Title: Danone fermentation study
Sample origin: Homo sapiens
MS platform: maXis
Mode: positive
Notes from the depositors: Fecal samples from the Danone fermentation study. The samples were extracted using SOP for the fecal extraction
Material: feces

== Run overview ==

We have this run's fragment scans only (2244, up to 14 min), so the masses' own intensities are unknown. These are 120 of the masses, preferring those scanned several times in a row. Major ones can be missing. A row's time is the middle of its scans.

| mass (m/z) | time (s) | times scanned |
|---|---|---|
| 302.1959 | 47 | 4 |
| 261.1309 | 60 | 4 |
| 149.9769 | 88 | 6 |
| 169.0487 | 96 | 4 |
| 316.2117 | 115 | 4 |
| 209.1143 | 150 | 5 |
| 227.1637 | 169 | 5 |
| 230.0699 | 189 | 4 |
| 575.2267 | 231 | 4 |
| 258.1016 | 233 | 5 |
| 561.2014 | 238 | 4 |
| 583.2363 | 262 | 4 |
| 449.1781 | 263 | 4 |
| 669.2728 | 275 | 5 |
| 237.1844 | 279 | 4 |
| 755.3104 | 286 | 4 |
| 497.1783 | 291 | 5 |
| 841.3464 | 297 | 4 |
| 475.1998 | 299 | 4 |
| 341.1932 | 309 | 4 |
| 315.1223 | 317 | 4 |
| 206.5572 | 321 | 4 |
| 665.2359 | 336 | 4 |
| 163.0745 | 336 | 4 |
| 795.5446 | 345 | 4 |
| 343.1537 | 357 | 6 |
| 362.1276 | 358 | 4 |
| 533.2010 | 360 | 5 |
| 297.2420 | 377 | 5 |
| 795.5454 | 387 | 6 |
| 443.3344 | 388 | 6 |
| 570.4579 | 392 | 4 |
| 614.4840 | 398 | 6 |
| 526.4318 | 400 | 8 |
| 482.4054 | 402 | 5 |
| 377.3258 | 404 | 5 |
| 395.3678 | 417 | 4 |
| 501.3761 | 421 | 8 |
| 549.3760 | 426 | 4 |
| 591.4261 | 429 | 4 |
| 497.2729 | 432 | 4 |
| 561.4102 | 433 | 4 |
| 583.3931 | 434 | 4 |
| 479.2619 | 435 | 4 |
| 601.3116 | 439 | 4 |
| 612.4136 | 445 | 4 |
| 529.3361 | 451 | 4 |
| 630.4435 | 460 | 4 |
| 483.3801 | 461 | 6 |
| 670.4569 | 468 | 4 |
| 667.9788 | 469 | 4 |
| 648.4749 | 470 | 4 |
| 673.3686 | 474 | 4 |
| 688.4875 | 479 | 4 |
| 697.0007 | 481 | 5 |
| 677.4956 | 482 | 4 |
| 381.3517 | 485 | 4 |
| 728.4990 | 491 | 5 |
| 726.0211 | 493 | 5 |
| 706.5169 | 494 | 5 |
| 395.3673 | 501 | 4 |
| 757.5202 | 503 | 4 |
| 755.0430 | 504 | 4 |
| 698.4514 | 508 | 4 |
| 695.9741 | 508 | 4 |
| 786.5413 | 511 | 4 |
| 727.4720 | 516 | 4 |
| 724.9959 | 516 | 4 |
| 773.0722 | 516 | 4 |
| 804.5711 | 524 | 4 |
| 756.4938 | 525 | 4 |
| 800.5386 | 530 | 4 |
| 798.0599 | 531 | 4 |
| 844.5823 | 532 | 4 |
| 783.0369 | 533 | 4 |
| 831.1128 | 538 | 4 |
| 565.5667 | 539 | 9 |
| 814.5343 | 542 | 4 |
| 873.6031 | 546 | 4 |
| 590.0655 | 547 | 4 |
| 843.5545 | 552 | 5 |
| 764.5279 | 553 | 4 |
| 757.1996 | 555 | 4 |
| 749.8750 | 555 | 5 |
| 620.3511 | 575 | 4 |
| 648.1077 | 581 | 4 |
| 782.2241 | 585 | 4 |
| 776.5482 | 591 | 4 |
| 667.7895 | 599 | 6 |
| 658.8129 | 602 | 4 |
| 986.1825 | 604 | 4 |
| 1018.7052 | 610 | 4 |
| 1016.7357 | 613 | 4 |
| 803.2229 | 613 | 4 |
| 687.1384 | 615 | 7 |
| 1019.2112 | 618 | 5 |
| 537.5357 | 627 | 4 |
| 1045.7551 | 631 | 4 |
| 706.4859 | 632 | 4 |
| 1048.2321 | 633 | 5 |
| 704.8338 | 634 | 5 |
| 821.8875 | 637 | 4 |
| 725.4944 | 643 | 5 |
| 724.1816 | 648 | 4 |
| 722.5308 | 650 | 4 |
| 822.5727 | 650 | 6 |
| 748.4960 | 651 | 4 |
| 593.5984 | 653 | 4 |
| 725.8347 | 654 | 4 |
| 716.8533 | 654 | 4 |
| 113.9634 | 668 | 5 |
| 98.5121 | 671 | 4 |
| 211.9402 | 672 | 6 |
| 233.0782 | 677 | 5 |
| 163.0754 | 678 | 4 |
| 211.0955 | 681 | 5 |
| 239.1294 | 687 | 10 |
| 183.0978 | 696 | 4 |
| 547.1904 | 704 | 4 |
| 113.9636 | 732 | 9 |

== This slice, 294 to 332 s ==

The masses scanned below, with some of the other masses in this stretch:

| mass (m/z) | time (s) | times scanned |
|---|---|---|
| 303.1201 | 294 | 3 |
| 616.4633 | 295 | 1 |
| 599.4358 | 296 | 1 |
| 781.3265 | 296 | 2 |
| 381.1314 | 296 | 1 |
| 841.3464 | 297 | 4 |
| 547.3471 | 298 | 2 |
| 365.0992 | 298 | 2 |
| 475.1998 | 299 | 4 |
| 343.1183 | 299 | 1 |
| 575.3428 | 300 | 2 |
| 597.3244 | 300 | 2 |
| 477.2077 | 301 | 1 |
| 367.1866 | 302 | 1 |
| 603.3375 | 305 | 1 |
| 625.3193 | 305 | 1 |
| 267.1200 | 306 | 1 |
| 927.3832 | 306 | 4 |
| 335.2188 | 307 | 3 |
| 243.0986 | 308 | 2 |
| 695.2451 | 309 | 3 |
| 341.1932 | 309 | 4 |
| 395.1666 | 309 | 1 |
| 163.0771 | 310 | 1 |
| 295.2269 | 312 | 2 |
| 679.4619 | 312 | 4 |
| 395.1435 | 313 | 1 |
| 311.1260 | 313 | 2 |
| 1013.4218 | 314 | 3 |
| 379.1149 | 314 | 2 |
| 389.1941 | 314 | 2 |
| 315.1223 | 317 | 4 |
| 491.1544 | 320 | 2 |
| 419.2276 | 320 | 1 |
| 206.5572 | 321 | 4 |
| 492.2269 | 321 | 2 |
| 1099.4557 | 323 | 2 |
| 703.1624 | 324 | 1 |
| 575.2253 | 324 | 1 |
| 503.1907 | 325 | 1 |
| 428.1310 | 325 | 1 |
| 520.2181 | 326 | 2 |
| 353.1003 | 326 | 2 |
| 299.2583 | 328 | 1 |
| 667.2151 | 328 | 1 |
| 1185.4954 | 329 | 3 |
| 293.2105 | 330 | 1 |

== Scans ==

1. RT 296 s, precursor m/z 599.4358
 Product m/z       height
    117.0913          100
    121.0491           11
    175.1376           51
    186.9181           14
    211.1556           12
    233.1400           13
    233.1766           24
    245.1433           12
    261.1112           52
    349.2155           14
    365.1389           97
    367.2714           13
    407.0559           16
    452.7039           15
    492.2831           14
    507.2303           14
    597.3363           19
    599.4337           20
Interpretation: Ion formula probably C30H63O11+. Much of the strong signal is not assigned to this ion.

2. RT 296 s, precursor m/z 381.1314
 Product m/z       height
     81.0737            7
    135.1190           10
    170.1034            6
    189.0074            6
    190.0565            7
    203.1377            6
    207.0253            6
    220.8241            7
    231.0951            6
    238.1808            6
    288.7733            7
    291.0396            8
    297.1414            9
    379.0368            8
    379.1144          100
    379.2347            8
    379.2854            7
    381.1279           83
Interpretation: Ion formula probably C20H22NaO6+. A better scan would help confirm this.

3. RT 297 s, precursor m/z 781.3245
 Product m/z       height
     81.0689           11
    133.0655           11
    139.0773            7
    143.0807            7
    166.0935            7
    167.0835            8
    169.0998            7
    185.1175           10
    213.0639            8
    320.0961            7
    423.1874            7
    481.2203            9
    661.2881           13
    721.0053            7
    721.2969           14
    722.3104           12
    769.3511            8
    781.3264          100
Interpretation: Ion formula probably C36H54NaO17+. A better scan would help confirm this.

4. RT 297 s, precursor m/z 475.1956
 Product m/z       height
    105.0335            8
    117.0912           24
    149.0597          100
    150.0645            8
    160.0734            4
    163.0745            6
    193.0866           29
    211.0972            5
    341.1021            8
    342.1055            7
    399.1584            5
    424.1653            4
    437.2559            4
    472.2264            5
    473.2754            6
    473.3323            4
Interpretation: Ion formula probably C25H31O9+. Estimated probability 0.60.
Peak formulas, by exact mass: m/z 105.0335 C7H5O+; m/z 117.0912 C6H13O2+; m/z 149.0597 C9H9O2+; m/z 163.0745 C10H11O2+; m/z 193.0866 C11H13O3+; m/z 211.0972 C11H15O4+; m/z 341.1021 C19H17O6+

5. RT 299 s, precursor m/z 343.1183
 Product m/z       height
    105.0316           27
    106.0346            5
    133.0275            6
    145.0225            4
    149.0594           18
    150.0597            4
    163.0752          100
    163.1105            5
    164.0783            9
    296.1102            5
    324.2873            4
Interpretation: Ion formula probably C19H19O6+. Estimated probability 0.60.
Peak formulas, by exact mass: m/z 133.0275 C8H5O2+; m/z 149.0594 C9H9O2+; m/z 163.0752 C10H11O2+

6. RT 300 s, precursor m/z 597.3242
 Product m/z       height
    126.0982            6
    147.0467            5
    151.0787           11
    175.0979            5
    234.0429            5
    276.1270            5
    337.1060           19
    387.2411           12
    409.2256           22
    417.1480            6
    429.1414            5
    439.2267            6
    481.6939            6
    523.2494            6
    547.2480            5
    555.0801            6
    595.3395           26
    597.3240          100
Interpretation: Composition C29H50NaO11+; not identified further. A better scan would help confirm this.

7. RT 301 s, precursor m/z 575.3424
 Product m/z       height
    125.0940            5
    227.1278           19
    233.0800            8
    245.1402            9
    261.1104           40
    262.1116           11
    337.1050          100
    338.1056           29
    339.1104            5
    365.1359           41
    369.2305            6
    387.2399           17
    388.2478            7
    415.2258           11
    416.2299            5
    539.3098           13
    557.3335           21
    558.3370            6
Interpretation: Ion formula probably C29H51O11+. Much of the strong signal is not assigned to this ion.

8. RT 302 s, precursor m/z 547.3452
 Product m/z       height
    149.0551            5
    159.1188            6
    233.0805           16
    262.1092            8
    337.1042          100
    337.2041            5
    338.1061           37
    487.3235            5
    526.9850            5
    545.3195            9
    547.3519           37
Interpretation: Ion formula probably C28H51O10+. A better scan would help confirm this. Much of the strong signal is not assigned to this ion.

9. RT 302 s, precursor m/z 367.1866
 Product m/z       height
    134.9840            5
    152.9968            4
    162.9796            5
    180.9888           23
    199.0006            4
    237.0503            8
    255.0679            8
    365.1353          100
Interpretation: Ion formula probably C16H32O7P+. A better scan would help confirm this. Much of the strong signal is not assigned to this ion.

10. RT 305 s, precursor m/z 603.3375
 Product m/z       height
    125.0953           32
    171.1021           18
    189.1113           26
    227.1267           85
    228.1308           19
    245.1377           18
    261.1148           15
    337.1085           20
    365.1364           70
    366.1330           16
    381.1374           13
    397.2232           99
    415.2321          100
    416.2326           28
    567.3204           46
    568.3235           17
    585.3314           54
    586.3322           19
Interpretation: Ion formula probably C30H51O12+.
Peak formulas, by exact mass: m/z 125.0953 C8H13O+; m/z 171.1021 C9H15O3+; m/z 189.1113 C9H17O4+; m/z 227.1267 C12H19O4+; m/z 245.1377 C12H21O5+; m/z 381.1374 C15H25O11+; m/z 397.2232 C21H33O7+; m/z 415.2321 C21H35O8+

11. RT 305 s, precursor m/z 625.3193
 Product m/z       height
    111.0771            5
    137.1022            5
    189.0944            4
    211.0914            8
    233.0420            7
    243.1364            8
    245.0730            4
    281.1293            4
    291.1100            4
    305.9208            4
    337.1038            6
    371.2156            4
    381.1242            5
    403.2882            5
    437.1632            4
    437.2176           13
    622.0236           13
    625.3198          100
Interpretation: Ion formula probably C30H50NaO12+. A better scan would help confirm this.

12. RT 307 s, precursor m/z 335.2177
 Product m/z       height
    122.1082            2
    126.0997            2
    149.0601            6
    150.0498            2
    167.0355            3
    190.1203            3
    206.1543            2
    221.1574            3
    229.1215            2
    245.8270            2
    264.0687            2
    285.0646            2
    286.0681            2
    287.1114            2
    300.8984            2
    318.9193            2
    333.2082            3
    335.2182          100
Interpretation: Composition C18H32NaO4+; not identified further. A better scan would help confirm this.

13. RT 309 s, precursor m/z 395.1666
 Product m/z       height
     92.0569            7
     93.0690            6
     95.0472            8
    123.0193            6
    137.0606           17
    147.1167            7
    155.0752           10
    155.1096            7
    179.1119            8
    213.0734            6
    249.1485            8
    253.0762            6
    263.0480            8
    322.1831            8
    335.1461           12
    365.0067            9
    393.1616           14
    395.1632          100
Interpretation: Precursor loses C2H4O2 to 335.1461. Small ions: 147.1167 C11H15+, 93.0690 C7H9+.

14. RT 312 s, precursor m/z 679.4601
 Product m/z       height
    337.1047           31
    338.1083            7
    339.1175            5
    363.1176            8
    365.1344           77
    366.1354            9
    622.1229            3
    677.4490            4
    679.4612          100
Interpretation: Ion formula probably C33H68NaO12+. This ion alone may not settle the call.

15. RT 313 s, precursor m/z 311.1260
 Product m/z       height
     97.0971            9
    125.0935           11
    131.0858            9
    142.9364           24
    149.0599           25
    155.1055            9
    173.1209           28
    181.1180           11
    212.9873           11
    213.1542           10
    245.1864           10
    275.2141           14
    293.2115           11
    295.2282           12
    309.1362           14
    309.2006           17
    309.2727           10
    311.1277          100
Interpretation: Small ions: 131.0858 C10H11+.

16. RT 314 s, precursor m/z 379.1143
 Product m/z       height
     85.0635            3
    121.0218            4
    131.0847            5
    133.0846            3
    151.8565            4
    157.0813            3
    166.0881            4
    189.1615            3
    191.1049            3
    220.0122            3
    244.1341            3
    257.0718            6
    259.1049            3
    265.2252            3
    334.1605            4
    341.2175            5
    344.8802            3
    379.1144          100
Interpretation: Ion formula probably C20H20NaO6+. A better scan would help confirm this.

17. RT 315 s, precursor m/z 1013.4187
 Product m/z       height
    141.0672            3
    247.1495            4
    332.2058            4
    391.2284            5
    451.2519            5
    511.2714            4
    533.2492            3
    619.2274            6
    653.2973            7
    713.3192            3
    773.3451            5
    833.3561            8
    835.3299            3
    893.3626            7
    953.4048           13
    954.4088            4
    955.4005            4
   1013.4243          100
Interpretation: Ion formula probably C46H70NaO23+. A better scan would help confirm this. Estimated probability 0.81.
Peak formulas, by exact mass: m/z 619.2274 C20H43O21+; m/z 773.3451 C33H57O20+; m/z 833.3561 C40H58NaO17+; m/z 835.3299 C39H56NaO18+; m/z 953.4048 C46H65O21+; m/z 1013.4243 C46H70NaO23+ (precursor)

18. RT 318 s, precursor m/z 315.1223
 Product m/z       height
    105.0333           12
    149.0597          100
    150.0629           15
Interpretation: Tentatively Diethylene glycol dibenzoate, O=C(OCCOCCOC(=O)c1ccccc1)c1ccccc1 (C18H18O5, [M+H]+). Estimated probability 0.62.
Candidates for C18H18O5 [M+H]+, with the chance of each: Diethylene glycol dibenzoate, O=C(OCCOCCOC(=O)c1ccccc1)c1ccccc1 (62%); other (38%)
Peak formulas, by exact mass: m/z 105.0333 C7H5O+; m/z 149.0597 C9H9O2+

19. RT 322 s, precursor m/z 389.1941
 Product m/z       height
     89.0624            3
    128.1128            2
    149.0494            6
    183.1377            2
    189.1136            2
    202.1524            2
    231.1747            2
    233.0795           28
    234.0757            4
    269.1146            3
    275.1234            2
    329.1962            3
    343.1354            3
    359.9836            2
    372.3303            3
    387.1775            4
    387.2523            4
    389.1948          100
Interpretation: Ion formula probably C20H30NaO6+. A better scan would help confirm this. Estimated probability 0.80.
Peak formulas, by exact mass: m/z 183.1377 C11H19O2+; m/z 231.1747 C16H23O+; m/z 269.1146 C15H18NaO3+; m/z 275.1234 C14H20NaO4+; m/z 329.1962 C17H29O6+ loss of C3HNa; m/z 389.1948 C20H30NaO6+ (precursor)

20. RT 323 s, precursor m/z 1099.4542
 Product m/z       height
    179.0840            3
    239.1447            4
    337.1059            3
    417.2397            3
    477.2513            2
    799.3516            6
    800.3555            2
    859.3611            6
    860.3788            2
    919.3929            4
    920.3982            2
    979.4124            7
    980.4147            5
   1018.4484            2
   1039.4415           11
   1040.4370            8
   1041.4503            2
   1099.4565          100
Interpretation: Precursor loses C6H12O6 to 919.3929.

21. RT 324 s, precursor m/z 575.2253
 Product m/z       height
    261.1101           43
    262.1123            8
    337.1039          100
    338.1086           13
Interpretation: Ion formula probably C31H36NaO9+. Estimated probability 0.60.
Peak formulas, by exact mass: m/z 261.1101 C13H18NaO4+; m/z 337.1039 C18H18NaO5+

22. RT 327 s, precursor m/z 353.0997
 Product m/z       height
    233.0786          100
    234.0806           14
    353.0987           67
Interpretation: Likely formula C18H18O6 ([M+Na]+, ion C18H18NaO6+). Estimated probability 0.76.
Candidates for C18H18O6 [M+Na]+, with the chance of each: O=C(OCCOCCOC(=O)c1ccccc1O)c1ccccc1 (in silico) (19%); other (81%)
Peak formulas, by exact mass: m/z 233.0786 C11H14NaO4+; m/z 353.0987 C18H18NaO6+ (precursor)

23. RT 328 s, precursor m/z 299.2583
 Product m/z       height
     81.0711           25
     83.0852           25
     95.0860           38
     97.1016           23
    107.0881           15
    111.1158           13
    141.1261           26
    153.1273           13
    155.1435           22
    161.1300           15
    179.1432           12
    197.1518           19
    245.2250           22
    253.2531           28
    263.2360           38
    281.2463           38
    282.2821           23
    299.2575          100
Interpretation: Composition C18H35O3+; not identified further.

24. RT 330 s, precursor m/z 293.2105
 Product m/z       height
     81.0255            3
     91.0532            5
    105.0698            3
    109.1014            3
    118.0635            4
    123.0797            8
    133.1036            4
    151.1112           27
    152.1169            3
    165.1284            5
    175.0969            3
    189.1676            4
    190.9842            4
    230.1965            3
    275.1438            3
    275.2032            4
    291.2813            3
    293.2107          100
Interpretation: Composition C18H29O3+; not identified further.

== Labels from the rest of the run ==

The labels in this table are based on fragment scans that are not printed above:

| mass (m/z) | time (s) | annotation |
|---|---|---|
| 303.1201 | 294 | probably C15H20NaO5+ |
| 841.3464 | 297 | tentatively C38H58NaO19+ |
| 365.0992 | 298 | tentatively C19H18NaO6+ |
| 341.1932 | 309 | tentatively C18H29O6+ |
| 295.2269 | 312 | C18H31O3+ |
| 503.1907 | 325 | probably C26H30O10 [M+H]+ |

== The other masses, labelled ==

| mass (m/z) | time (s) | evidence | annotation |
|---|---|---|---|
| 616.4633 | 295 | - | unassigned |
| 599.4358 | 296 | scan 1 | tentatively C30H63O11+ (the spectrum may be mixed) |
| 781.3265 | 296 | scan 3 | tentatively C36H54NaO17+ |
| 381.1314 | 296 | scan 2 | tentatively C20H22NaO6+ |
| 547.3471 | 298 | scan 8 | tentatively C28H51O10+ (the spectrum may be mixed) |
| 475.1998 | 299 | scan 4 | tentatively C25H31O9+ |
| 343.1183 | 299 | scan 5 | tentatively C19H19O6+ |
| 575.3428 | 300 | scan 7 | tentatively C29H51O11+ (the spectrum may be mixed) |
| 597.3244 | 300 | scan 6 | probably C29H50NaO11+ |
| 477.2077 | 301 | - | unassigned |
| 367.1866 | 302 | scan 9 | tentatively C16H32O7P+ (the spectrum may be mixed) |
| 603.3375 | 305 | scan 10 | tentatively C30H51O12+ |
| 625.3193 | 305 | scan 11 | tentatively C30H50NaO12+ |
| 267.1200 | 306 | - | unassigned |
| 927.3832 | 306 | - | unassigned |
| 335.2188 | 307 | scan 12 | probably C18H32NaO4+ |
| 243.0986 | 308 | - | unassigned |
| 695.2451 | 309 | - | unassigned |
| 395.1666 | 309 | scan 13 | unassigned |
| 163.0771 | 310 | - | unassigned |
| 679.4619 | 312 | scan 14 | tentatively C33H68NaO12+ |
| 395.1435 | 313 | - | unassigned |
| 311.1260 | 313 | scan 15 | unassigned |
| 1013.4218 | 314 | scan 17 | tentatively C46H70NaO23+ |
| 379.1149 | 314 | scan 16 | tentatively C20H20NaO6+ |
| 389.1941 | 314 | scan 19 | tentatively C20H30NaO6+ |
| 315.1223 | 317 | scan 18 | tentatively Diethylene glycol dibenzoate, C18H18O5 [M+H]+, usually a lab contaminant |
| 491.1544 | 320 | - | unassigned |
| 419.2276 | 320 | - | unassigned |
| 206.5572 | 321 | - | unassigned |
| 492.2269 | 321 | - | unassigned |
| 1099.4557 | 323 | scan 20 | unassigned |
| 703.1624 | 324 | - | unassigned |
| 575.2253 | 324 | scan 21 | tentatively C31H36NaO9+ |
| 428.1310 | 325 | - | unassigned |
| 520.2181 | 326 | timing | probably [M+NH4]+ of the molecule that gives 503.1907 (C26H30O10) |
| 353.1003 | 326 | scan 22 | probably C18H18O6 [M+Na]+ |
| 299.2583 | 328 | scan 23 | probably C18H35O3+ |
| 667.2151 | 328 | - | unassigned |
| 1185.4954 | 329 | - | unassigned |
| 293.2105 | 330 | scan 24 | probably C18H29O3+ |

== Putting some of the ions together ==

- At 325 s, 2 masses probably come from one molecule, C26H30O10: 503.1907 [M+H]+ and 520.2181 [M+NH4]+.